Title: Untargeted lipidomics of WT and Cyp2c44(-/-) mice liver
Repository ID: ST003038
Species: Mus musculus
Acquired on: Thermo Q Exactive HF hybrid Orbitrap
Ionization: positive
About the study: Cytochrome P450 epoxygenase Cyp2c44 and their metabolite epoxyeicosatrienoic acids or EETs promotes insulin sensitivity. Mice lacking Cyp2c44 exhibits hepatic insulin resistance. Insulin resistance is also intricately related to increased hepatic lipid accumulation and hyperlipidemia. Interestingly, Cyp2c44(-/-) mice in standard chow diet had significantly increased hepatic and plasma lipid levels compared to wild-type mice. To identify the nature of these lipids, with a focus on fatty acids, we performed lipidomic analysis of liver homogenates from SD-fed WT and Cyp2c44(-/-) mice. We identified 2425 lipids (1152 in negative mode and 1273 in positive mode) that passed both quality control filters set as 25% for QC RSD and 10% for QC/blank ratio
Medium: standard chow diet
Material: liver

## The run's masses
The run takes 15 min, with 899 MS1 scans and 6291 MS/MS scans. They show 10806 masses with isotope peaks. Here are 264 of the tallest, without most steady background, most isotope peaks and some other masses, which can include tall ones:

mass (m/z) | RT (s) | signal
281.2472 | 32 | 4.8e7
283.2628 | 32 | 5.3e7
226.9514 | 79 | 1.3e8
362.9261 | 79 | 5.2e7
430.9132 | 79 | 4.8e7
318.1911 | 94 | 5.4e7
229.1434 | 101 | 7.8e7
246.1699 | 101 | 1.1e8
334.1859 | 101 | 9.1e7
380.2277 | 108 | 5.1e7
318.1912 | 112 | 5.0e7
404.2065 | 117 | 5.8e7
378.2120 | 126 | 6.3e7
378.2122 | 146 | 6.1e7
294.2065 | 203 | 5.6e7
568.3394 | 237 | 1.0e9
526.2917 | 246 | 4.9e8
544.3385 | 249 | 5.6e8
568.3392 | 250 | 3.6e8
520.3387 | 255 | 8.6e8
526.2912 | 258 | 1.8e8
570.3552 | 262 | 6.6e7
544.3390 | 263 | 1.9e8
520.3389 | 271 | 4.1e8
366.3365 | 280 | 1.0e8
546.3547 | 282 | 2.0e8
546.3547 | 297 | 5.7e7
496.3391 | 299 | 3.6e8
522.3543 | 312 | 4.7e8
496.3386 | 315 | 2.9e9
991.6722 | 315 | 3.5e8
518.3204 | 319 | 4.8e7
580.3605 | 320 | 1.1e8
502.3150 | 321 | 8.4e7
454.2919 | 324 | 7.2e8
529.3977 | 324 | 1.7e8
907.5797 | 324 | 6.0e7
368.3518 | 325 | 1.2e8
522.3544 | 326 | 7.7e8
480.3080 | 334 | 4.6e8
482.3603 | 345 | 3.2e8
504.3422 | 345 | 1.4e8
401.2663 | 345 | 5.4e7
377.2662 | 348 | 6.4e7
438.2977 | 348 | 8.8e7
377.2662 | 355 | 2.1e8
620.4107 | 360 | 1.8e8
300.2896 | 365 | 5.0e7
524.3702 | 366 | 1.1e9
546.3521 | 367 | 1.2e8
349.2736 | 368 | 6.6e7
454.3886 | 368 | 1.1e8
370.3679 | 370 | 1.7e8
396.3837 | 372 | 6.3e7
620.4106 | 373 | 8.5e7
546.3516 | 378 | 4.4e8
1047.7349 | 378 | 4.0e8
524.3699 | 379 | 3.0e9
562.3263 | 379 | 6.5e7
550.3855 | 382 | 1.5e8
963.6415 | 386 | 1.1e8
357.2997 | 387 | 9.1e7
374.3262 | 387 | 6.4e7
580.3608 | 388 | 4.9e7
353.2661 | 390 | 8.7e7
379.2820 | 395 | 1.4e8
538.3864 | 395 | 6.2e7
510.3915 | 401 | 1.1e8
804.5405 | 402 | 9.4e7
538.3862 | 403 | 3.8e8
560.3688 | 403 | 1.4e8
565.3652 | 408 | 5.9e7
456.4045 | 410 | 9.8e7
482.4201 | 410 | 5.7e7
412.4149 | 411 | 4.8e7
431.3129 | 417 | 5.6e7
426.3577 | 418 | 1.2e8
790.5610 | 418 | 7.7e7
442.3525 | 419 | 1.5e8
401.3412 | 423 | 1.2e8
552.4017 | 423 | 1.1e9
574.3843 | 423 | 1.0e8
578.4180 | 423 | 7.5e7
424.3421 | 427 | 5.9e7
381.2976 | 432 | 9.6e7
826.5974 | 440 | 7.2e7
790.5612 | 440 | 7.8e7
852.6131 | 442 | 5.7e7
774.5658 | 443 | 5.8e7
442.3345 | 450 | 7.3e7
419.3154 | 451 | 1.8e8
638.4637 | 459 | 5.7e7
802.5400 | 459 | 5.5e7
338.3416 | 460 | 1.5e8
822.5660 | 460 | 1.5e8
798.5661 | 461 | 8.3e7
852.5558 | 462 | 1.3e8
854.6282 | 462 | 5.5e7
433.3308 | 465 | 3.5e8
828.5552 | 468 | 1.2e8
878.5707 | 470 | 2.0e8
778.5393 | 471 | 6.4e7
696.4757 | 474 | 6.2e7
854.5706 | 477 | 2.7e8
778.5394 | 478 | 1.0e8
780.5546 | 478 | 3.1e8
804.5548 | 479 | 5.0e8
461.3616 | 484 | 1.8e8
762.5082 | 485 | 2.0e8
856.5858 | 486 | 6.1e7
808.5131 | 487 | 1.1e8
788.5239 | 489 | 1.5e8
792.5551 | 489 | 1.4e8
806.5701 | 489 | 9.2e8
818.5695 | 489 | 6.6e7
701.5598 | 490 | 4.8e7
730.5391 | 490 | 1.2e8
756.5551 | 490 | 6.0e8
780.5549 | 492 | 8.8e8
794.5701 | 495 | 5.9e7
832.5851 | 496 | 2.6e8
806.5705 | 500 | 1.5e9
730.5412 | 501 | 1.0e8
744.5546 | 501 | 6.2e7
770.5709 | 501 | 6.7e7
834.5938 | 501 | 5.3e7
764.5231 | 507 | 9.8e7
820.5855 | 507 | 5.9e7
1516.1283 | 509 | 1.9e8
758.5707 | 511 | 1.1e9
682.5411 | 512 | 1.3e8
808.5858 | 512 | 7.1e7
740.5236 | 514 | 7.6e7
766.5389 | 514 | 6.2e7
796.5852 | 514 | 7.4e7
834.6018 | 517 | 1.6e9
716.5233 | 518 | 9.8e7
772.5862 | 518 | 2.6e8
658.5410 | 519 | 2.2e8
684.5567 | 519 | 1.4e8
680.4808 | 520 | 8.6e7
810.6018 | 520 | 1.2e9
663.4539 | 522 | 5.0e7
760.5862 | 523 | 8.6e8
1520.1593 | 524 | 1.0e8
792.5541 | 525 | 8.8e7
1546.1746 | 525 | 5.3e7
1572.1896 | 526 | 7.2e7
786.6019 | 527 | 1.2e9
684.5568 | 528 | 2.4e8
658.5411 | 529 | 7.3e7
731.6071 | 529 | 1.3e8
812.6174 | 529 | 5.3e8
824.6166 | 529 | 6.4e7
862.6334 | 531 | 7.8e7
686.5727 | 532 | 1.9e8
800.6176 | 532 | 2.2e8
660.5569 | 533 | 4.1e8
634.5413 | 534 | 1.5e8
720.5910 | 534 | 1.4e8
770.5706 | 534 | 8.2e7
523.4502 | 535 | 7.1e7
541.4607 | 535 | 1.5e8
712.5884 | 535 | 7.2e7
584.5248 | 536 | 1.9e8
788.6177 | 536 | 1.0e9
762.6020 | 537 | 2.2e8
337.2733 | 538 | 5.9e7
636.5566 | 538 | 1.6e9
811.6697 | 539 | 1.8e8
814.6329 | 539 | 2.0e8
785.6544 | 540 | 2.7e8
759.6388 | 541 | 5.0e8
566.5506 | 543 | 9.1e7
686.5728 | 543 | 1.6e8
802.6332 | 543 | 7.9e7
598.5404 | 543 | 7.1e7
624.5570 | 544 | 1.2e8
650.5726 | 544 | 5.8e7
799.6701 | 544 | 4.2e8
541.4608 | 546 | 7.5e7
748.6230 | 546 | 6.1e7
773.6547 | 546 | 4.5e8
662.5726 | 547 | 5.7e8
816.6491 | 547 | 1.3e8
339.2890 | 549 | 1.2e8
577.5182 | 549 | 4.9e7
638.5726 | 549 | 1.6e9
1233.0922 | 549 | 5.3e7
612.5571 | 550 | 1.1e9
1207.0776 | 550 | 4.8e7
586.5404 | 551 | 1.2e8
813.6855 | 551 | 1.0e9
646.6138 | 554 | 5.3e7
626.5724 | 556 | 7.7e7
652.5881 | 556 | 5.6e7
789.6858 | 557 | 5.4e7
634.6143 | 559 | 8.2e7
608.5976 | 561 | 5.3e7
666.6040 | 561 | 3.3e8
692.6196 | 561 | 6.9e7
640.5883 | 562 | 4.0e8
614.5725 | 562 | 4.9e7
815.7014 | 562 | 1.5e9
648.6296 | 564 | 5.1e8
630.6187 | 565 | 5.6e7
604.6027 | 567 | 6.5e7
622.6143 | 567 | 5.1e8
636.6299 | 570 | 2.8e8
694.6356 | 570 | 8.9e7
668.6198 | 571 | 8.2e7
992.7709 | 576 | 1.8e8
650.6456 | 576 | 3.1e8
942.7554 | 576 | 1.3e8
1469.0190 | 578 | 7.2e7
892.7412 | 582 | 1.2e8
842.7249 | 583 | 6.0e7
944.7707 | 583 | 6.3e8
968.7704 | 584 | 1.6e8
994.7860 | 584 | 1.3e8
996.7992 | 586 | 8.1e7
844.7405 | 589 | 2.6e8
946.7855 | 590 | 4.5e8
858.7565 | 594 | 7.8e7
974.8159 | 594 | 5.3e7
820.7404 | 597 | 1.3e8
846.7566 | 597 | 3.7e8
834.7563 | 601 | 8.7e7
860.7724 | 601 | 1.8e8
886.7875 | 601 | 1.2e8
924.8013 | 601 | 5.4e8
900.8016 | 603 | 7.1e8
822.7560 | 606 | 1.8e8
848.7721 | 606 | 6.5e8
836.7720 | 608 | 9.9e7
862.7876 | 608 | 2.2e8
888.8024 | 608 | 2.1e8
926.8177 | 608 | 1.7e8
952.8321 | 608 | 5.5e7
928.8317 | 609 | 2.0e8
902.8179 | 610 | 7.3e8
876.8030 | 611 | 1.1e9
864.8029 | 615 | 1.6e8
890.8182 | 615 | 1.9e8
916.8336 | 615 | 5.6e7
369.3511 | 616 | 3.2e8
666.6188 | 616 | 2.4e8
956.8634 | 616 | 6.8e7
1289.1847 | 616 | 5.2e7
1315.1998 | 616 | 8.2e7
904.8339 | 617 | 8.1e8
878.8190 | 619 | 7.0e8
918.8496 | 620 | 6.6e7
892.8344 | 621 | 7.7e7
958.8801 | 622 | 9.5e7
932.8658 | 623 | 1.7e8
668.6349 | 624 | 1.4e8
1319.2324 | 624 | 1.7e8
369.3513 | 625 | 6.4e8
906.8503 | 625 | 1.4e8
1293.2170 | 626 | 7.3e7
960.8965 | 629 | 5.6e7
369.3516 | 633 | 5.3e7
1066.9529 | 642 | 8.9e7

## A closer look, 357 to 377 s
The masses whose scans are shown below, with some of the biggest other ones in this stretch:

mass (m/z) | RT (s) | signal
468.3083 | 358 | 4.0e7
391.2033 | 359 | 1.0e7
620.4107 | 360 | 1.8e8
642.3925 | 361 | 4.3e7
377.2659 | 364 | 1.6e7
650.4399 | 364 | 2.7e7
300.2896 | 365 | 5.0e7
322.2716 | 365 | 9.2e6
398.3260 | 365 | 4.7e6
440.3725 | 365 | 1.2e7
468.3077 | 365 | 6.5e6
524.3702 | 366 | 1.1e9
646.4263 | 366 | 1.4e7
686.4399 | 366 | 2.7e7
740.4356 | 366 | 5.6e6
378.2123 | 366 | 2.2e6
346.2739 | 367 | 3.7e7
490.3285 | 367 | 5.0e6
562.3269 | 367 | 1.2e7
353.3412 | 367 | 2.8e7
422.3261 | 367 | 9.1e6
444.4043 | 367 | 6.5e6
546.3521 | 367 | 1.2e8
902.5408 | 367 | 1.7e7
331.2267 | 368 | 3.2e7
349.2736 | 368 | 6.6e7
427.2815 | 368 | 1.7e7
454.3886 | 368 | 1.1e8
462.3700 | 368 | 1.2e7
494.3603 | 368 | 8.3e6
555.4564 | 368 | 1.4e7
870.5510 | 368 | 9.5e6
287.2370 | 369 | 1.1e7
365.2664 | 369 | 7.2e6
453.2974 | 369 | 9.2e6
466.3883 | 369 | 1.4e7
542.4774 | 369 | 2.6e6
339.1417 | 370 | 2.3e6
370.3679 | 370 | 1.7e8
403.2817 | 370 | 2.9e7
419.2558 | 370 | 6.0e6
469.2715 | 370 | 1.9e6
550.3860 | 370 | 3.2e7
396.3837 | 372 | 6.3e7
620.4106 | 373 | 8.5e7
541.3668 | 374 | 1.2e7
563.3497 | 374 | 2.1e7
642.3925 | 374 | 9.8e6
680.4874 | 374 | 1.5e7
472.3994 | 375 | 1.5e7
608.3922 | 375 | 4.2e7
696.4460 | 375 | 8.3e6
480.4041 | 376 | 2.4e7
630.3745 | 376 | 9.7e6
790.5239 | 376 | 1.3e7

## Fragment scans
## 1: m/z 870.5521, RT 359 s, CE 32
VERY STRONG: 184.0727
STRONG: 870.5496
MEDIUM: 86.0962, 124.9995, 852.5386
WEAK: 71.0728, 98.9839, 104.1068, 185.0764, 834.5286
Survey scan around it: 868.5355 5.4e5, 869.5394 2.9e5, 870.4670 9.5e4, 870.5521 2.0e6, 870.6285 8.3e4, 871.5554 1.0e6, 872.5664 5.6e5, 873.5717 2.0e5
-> Best ion formula, uncertain: C46H81NO12P+. (p = 0.76).
Annotated peaks: 870.5496: precursor; 852.5386: C46H79NO11P+ loss of H2O; 184.0727: C5H15NO4P+; 124.9995: C2H6O4P+; 86.0962: C5H12N+
Possible structures (probability): CCCCCC(O)C=CC1C(=O)CC(O)C1CCCCCCC(=O)OC(COC(=O)CCCCCCCCc1oc(CCC)c(C)c1C)COP(=O)(O)OCC[N+](C)(C)C as [M+H]+, p=0.15; CCCCCC(O)C=CC1C(=O)CC(O)C1CCCCCCC(=O)OCC(COP(=O)(O)OCC[N+](C)(C)C)OC(=O)CCCCCCCCc1oc(CCC)c(C)c1C as [M+H]+, p=0.08; CCC=CCC(C=CC1C2CC(OO2)C1CC=CCCCC(=O)OC(COC(=O)CCCCCCCC=CCCCCCCCC)COP(=O)([O-])OCC[N+](C)(C)C)OO as [M+H]+, p=0.03; none of these, p=0.74

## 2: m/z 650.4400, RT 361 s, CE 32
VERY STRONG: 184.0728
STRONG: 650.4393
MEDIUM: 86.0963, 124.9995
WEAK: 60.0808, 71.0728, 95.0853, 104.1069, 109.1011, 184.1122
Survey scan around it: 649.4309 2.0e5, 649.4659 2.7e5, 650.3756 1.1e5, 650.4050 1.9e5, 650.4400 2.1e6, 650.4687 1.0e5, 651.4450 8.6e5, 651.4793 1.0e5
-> Likely the lipid PC 25:1;O (C33H65NO9P, [M]+). (p = 0.70).
Annotated peaks: 650.4393: precursor; 184.0728: C5H15NO4P+; 124.9995: C2H6O4P+; 86.0963: C5H12N+; 60.0808: C3H10N+

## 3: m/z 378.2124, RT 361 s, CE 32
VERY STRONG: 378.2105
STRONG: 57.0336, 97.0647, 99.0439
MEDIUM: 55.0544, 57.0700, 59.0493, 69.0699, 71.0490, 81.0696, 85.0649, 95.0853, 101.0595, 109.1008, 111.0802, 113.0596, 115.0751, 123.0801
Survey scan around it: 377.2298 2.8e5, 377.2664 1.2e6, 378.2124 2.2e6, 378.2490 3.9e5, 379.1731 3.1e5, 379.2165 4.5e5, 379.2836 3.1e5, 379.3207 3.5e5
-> C17H32NO8+; most likely C17H28O8 as [M+NH4]+. No structure assigned. This scan alone may not settle the call. (p = 0.76).
Annotated peaks: 378.2105: precursor; 115.0751: C6H11O2+; 113.0596: C6H9O2+; 111.0802: C7H11O+; 109.1008: C8H13+; 101.0595: C5H9O2+; 99.0439: C5H7O2+; 97.0647: C6H9O+; 95.0853: C7H11+; 85.0649: C5H9O+; 81.0696: C6H9+; 71.0490: C4H7O+; 69.0699: C5H9+; 59.0493: C3H7O+; 57.0700: C4H9+; 57.0336: C3H5O+; 55.0544: C4H7+

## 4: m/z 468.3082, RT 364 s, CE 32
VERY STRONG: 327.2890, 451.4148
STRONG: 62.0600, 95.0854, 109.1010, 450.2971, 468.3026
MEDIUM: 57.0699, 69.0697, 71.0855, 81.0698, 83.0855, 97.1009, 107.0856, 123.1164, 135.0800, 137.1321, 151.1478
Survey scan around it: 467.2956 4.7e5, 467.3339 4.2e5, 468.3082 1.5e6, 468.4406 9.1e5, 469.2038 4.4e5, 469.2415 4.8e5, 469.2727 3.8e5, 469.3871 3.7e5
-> Neutral losses: H2O to 450.2971, C2H8NO4P to 327.2890. Low-mass fragments fit 151.1478 C11H19+, 137.1321 C10H17+, 109.1010 C8H13+, 107.0856 C8H11+, 97.1009 C7H13+, 95.0854 C7H11+, 83.0855 C6H11+, 81.0698 C6H9+, 71.0855 C5H11+, 69.0697 C5H9+, 62.0600 C2H8NO+, 57.0699 C4H9+. The spectrum may be mixed.

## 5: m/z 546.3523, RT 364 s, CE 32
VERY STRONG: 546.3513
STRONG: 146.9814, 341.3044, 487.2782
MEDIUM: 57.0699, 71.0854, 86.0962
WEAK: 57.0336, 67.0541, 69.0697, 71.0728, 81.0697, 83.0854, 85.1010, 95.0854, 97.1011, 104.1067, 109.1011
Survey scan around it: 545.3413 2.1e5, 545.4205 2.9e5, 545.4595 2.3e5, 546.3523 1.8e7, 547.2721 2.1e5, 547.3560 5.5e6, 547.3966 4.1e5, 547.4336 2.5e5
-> C26H54NNaO7P+; most likely C26H54NO7P as [M+Na]+. No structure assigned. (p = 1.00). Likely class: Glycerophospholipids.
Annotated peaks: 546.3513: precursor; 487.2782: C23H45NaO7P+ loss of C3H9N; 341.3044: C21H41O3+; 146.9814: C2H5NaO4P+; 104.1067: C5H14NO+; 95.0854: C7H11+; 86.0962: C5H12N+; 85.1010: C6H13+; 81.0697: C6H9+; 71.0854: C5H11+; 57.0699: C4H9+; 57.0336: C3H5O+

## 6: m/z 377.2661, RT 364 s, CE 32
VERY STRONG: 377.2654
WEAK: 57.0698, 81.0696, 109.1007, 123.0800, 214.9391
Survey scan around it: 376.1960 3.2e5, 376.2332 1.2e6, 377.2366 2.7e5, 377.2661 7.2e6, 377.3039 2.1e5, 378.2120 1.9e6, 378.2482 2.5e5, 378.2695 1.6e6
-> Best ion formula, uncertain: C21H38NaO4+. (p = 0.51).
Annotated peaks: 377.2654: precursor; 109.1007: C8H13+; 81.0696: C6H9+; 57.0698: C4H9+

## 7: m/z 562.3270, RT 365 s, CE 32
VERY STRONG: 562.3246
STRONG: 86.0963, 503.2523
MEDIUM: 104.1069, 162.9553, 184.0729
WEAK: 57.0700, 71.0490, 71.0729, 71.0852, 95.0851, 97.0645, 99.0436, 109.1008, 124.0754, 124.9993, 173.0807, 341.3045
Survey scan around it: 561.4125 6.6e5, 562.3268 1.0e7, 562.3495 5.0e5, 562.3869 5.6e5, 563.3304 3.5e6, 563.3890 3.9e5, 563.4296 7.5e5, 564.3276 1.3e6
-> Elutes with scan 5, and together they fit one molecule, C26H54NO7P, as [M+Na]+ there and [M+K]+ here. Likely the lipid LPC 18:0 (C26H54NO7P, [M+K]+). (p = 0.76).
Annotated peaks: 562.3246: precursor; 503.2523: C23H45KO7P+ loss of C3H9N; 341.3045: C21H41O3+; 173.0807: C8H13O4+; 162.9553: C2H5KO4P+; 124.0754: C7H10NO+; 109.1008: C8H13+; 104.1069: C5H14NO+; 99.0436: C5H7O2+; 97.0645: C6H9O+; 95.0851: C7H11+; 86.0963: C5H12N+; 71.0852: C5H11+; 71.0490: C4H7O+; 57.0700: C4H9+

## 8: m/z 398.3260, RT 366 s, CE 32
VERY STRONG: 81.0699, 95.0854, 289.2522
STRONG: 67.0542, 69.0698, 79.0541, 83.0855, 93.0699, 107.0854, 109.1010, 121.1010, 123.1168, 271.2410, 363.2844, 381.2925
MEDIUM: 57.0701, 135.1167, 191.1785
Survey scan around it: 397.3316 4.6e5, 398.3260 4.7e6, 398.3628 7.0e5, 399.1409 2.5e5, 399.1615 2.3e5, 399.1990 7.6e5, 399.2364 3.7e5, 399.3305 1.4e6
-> Likely the lipid MG 20:3 (C23H40O4, [M+NH4]+). (p = 0.78).
Annotated peaks: 289.2522: C20H33O+; 271.2410: C20H31+; 191.1785: C14H23+; 135.1167: C10H15+; 109.1010: C8H13+; 107.0854: C8H11+; 95.0854: C7H11+; 93.0699: C7H9+; 83.0855: C6H11+; 81.0699: C6H9+; 79.0541: C6H7+; 69.0698: C5H9+; 67.0542: C5H7+; 57.0701: C4H9+

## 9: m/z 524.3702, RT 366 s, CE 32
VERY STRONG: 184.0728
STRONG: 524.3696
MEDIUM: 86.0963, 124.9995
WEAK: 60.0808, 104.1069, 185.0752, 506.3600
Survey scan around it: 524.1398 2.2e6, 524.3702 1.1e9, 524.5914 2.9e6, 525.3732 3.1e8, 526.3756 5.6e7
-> Elutes with scan 7, and together they fit one molecule, C26H54NO7P, as [M+K]+ there and [M+H]+ here. lysophosphatidylcholine; LPC 18:0; C26H54NO7P; [M+H]+.
Annotated peaks: 524.3696: precursor; 184.0728: C5H15NO4P+; 124.9995: C2H6O4P+; 86.0963: C5H12N+

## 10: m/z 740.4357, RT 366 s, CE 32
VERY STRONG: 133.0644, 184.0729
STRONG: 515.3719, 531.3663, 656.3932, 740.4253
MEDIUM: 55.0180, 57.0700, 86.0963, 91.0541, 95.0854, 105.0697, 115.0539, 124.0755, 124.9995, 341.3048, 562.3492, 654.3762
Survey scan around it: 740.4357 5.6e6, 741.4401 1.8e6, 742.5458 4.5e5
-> Low-mass fragments fit 115.0539 C9H7+, 105.0697 C8H9+, 95.0854 C7H11+, 91.0541 C7H7+, 86.0963 C5H12N+, 57.0700 C4H9+, 55.0180 C3H3O+.

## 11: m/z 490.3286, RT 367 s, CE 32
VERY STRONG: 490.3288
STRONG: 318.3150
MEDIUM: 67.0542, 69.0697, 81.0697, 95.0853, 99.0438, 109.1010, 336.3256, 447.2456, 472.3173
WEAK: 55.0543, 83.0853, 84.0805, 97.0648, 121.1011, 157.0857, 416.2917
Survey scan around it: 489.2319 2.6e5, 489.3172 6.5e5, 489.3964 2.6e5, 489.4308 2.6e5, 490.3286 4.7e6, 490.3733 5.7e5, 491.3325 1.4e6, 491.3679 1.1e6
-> Likely the lipid LPE O-20:3 (C25H48NO6P, [M+H]+). (p = 0.81).
Annotated peaks: 490.3288: precursor; 472.3173: C25H47NO5P+ loss of H2O; 416.2917: C22H43NO4P+ loss of C3H6O2; 336.3256: C22H42NO+ loss of C3H7O5P; 318.3150: C22H40N+ loss of C3H9O6P; 157.0857: C8H13O3+; 109.1010: C8H13+; 99.0438: C5H7O2+; 97.0648: C6H9O+; 95.0853: C7H11+; 84.0805: C5H10N+; 83.0853: C6H11+; 81.0697: C6H9+; 69.0697: C5H9+; 67.0542: C5H7+; 55.0543: C4H7+

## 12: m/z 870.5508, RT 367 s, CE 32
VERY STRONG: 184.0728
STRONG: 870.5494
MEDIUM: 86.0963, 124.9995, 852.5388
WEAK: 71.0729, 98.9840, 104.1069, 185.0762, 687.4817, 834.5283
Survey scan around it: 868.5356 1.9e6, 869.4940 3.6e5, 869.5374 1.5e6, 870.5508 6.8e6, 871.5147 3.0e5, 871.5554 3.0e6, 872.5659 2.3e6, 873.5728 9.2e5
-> Best ion formula, uncertain: C46H81NO12P+. (p = 0.76). Likely class: Glycerophospholipids.
Annotated peaks: 870.5494: precursor; 852.5388: C46H79NO11P+ loss of H2O; 184.0728: C5H15NO4P+; 124.9995: C2H6O4P+; 86.0963: C5H12N+
Possible structures (probability): CCCCCC(O)C=CC1C(=O)CC(O)C1CCCCCCC(=O)OC(COC(=O)CCCCCCCCc1oc(CCC)c(C)c1C)COP(=O)(O)OCC[N+](C)(C)C as [M+H]+, p=0.15; CCCCCC(O)C=CC1C(=O)CC(O)C1CCCCCCC(=O)OCC(COP(=O)(O)OCC[N+](C)(C)C)OC(=O)CCCCCCCCc1oc(CCC)c(C)c1C as [M+H]+, p=0.08; CCC=CCC(C=CC1C2CC(OO2)C1CC=CCCCC(=O)OC(COC(=O)CCCCCCCC=CCCCCCCCC)COP(=O)([O-])OCC[N+](C)(C)C)OO as [M+H]+, p=0.03; none of these, p=0.74

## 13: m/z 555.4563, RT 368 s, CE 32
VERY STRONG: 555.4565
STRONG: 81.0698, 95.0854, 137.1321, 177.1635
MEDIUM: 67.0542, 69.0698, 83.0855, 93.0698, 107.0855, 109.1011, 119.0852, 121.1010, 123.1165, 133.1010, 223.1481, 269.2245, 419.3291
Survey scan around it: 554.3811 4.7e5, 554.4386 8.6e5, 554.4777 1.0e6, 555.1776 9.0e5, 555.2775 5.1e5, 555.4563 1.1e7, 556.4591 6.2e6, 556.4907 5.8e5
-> Formula candidates: C40H59O+ 0.67. Under C40H59O+: fragments: 419.3291 C30H43O+, 269.2245 C20H29+, 223.1481 C17H19+, 177.1635 C13H21+, 137.1321 C10H17+, 133.1010 C10H13+, 119.0852 C9H11+, 109.1011 C8H13+, 107.0855 C8H11+, 95.0854 C7H11+, 93.0698 C7H9+, 83.0855 C6H11+, 81.0698 C6H9+, 69.0698 C5H9+, 67.0542 C5H7+.

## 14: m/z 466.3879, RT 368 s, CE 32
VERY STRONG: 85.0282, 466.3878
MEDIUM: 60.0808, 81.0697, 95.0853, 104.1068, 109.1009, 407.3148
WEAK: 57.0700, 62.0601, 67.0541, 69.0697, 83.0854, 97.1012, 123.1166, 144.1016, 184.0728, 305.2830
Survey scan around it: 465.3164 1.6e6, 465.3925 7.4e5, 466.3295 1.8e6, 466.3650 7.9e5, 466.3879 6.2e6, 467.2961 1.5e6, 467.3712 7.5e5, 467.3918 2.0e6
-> Tentatively the lipid CAR 21:2 (C28H52NO4, [M]+). (p = 0.63).
Annotated peaks: 466.3878: precursor; 407.3148: C25H43O4+ loss of C3H9N; 305.2830: C21H37O+ loss of C7H15NO3; 109.1009: C8H13+; 104.1068: C5H14NO+; 95.0853: C7H11+; 85.0282: C4H5O2+; 83.0854: C6H11+; 81.0697: C6H9+; 69.0697: C5H9+; 60.0808: C3H10N+

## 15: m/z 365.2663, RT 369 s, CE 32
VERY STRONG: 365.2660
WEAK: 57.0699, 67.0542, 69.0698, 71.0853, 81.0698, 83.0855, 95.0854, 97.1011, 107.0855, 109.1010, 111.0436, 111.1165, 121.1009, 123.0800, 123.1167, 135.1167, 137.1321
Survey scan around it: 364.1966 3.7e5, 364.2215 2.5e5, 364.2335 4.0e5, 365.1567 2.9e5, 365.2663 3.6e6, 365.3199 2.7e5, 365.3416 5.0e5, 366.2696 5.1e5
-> Best ion formula, uncertain: C20H38NaO4+. (p = 0.59).
Annotated peaks: 365.2660: precursor; 137.1321: C10H17+; 135.1167: C10H15+; 111.1165: C8H15+; 111.0436: C6H7O2+; 109.1010: C8H13+; 107.0855: C8H11+; 97.1011: C7H13+; 95.0854: C7H11+; 83.0855: C6H11+; 81.0698: C6H9+; 71.0853: C5H11+; 69.0698: C5H9+; 67.0542: C5H7+; 57.0699: C4H9+

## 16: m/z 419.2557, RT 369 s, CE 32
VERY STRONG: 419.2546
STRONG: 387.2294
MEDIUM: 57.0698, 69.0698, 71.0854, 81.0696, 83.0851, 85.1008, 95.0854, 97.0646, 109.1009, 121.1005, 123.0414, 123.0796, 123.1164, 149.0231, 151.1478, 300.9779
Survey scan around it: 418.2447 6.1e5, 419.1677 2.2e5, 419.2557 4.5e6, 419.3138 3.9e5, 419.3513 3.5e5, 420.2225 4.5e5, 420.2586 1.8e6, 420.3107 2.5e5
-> Likely the lipid MG 20:3 (C23H40O4, [M+K]+). Another ion of the same compound would help confirm this. (p = 0.74).
Annotated peaks: 419.2546: precursor; 387.2294: C22H36KO3+ loss of CH4O; 151.1478: C11H19+; 109.1009: C8H13+; 97.0646: C6H9O+; 95.0854: C7H11+; 85.1008: C6H13+; 83.0851: C6H11+; 81.0696: C6H9+; 71.0854: C5H11+; 69.0698: C5H9+; 57.0698: C4H9+

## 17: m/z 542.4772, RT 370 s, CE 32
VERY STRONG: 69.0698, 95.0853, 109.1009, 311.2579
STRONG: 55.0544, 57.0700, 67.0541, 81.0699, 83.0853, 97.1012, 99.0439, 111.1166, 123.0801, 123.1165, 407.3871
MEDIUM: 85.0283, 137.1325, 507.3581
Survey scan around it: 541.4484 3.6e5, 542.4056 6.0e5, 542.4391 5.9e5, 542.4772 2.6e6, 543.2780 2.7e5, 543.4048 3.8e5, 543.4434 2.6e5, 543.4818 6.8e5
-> Formula candidates: C32H64NO5+ 0.80. Under C32H64NO5+: peaks explained: 407.3871 C27H51O2+, 311.2579 C19H35O3+, 137.1325 C10H17+, 111.1166 C8H15+, 109.1009 C8H13+, 99.0439 C5H7O2+, 97.1012 C7H13+, 95.0853 C7H11+, 85.0283 C4H5O2+, 83.0853 C6H11+, 81.0699 C6H9+, 69.0698 C5H9+, 67.0541 C5H7+, 57.0700 C4H9+, 55.0544 C4H7+.

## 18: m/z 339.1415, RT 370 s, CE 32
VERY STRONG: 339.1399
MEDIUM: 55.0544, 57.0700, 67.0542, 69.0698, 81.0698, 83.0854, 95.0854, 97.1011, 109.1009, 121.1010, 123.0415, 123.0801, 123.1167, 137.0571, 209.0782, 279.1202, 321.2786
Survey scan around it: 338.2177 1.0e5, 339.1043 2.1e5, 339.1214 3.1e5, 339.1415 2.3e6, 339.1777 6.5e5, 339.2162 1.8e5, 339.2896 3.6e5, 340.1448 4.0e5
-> C15H24NaO7+; most likely C15H24O7 as [M+Na]+. No structure assigned. (p = 0.78).
Annotated peaks: 339.1399: precursor; 279.1202: C13H20NaO5+ loss of C2H4O2; 209.0782: C9H14NaO4+ loss of C6H10O3; 137.0571: C6H10NaO2+; 123.0415: C5H8NaO2+; 109.1009: C8H13+; 97.1011: C7H13+; 95.0854: C7H11+; 83.0854: C6H11+; 81.0698: C6H9+; 69.0698: C5H9+; 67.0542: C5H7+; 57.0700: C4H9+; 55.0544: C4H7+

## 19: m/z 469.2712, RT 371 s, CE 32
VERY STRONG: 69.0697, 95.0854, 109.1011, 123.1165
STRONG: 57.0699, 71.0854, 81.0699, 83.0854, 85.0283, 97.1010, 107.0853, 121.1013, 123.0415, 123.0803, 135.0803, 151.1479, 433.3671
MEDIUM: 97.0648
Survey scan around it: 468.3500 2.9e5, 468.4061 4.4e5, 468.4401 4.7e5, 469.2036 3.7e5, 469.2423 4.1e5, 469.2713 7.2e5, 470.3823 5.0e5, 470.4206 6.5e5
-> Low-mass fragments fit 151.1479 C11H19+, 109.1011 C8H13+, 107.0853 C8H11+, 97.1010 C7H13+, 95.0854 C7H11+, 85.0283 C4H5O2+, 83.0854 C6H11+, 81.0699 C6H9+, 71.0854 C5H11+, 69.0697 C5H9+, 57.0699 C4H9+. The spectrum may be mixed.

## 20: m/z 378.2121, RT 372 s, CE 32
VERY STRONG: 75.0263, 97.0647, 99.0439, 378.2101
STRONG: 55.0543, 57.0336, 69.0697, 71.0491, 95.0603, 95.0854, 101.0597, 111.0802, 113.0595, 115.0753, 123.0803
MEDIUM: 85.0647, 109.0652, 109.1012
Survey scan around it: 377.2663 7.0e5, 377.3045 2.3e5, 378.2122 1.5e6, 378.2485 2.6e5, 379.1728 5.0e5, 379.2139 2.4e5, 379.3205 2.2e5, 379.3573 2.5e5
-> C17H32NO8+; most likely C17H28O8 as [M+NH4]+. No structure assigned. This scan alone may not settle the call. (p = 0.76).
Annotated peaks: 378.2101: precursor; 115.0753: C6H11O2+; 113.0595: C6H9O2+; 111.0802: C7H11O+; 109.1012: C8H13+; 109.0652: C7H9O+; 101.0597: C5H9O2+; 99.0439: C5H7O2+; 97.0647: C6H9O+; 95.0854: C7H11+; 85.0647: C5H9O+; 71.0491: C4H7O+; 69.0697: C5H9+; 57.0336: C3H5O+; 55.0543: C4H7+

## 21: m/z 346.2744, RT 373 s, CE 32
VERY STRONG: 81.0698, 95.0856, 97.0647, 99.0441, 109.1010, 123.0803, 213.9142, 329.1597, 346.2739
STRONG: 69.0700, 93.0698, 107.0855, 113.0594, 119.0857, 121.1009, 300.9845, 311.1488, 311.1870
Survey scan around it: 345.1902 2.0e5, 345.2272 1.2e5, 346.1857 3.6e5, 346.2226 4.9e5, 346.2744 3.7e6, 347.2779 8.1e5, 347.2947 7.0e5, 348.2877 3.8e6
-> The ion is C22H36NO2+. This scan alone may not settle the call. (p = 0.95).
Annotated peaks: 346.2739: precursor; 119.0857: C9H11+; 113.0594: C6H9O2+; 109.1010: C8H13+; 107.0855: C8H11+; 99.0441: C5H7O2+; 97.0647: C6H9O+; 95.0856: C7H11+; 93.0698: C7H9+; 81.0698: C6H9+; 69.0700: C5H9+

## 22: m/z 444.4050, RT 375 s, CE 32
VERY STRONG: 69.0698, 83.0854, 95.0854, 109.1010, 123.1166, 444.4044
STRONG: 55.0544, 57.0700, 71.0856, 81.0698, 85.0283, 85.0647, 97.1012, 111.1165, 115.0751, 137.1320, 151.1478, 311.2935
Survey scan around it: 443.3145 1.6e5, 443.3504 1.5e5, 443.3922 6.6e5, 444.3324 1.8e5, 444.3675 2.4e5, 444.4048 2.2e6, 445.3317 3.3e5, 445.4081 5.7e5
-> C26H54NO4+; most likely C26H50O4 as [M+NH4]+. No structure assigned. (p = 0.80).
Annotated peaks: 444.4044: precursor; 311.2935: C20H39O2+ loss of C6H15NO2; 151.1478: C11H19+; 137.1320: C10H17+; 115.0751: C6H11O2+; 111.1165: C8H15+; 109.1010: C8H13+; 97.1012: C7H13+; 95.0854: C7H11+; 85.0647: C5H9O+; 85.0283: C4H5O2+; 83.0854: C6H11+; 81.0698: C6H9+; 71.0856: C5H11+; 69.0698: C5H9+; 57.0700: C4H9+; 55.0544: C4H7+

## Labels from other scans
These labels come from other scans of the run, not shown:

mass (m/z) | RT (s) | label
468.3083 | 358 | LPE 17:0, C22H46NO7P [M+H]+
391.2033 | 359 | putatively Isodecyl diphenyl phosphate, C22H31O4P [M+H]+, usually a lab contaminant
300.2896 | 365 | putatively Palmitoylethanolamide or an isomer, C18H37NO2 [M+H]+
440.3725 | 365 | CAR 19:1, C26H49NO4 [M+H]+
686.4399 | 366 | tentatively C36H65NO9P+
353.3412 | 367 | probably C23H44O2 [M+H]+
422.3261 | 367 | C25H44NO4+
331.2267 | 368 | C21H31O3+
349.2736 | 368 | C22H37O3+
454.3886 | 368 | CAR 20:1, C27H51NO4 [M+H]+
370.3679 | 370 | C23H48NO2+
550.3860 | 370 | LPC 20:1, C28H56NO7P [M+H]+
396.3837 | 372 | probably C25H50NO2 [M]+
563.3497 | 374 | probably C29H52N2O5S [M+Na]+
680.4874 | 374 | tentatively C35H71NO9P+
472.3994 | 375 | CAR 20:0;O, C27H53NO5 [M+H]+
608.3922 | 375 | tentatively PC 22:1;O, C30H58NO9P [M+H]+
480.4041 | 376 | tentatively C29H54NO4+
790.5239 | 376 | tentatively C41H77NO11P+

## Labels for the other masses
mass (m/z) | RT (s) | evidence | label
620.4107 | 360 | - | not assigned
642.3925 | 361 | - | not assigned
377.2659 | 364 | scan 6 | tentatively C21H38NaO4+
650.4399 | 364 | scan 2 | likely PC 25:1;O, C33H65NO9P [M]+
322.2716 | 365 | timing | probably [M+Na]+ of the molecule that gives 300.2896 (putatively Palmitoylethanolamide or an isomer)
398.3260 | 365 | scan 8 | likely MG 20:3, C23H40O4 [M+NH4]+
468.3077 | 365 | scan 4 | not assigned
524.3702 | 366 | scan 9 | LPC 18:0, C26H54NO7P [M+H]+
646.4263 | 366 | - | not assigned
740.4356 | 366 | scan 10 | not assigned
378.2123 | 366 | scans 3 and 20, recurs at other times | probably C17H28O8 [M+NH4]+ (perhaps background, or a peak's tail)
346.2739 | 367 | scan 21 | probably C22H36NO2+
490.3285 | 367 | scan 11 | likely LPE O-20:3, C25H48NO6P [M+H]+
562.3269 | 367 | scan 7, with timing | probably [M+K]+ of the molecule that gives 524.3702 (LPC 18:0)
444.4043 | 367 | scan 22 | probably C26H50O4 [M+NH4]+
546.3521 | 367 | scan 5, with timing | probably [M+Na]+ of the molecule that gives 524.3702 (LPC 18:0)
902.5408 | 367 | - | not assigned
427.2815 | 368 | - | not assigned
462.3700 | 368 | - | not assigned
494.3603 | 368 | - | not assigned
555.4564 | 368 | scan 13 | not assigned
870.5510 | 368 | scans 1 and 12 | tentatively C46H81NO12P+
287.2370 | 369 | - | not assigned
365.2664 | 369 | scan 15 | tentatively C20H38NaO4+
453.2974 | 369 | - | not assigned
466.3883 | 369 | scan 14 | tentatively CAR 21:2, C28H52NO4 [M]+
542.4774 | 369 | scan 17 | not assigned
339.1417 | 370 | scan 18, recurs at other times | probably C15H24O7 [M+Na]+ (perhaps background, or a peak's tail)
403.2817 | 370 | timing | probably [M+Na]+ of the molecule that gives 419.2558 (likely MG 20:3)
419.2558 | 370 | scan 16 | likely MG 20:3, C23H40O4 [M+K]+
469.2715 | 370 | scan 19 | not assigned
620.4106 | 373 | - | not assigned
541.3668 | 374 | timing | probably [M+H]+ of the molecule that gives 563.3497 (C29H52N2O5S)
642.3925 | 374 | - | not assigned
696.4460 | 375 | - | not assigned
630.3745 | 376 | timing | probably [M+Na]+ of the molecule that gives 608.3922 (tentatively PC 22:1;O)

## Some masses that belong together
- At 365 s, 2 masses probably come from one molecule, putatively Palmitoylethanolamide or an isomer (C18H37NO2): 300.2896 [M+H]+ and 322.2716 [M+Na]+.
- At 366 s, 3 masses probably come from one molecule, LPC 18:0 (C26H54NO7P): 524.3702 [M+H]+, 546.3521 [M+Na]+ and 562.3269 [M+K]+.
- At 370 s, 2 masses probably come from one molecule, likely MG 20:3 (C23H40O4): 419.2558 [M+K]+ and 403.2817 [M+Na]+.
- At 374 s, 2 masses probably come from one molecule, C29H52N2O5S: 563.3497 [M+Na]+ and 541.3668 [M+H]+.
- At 375 s, 2 masses probably come from one molecule, tentatively PC 22:1;O (C30H58NO9P): 608.3922 [M+H]+ and 630.3745 [M+Na]+.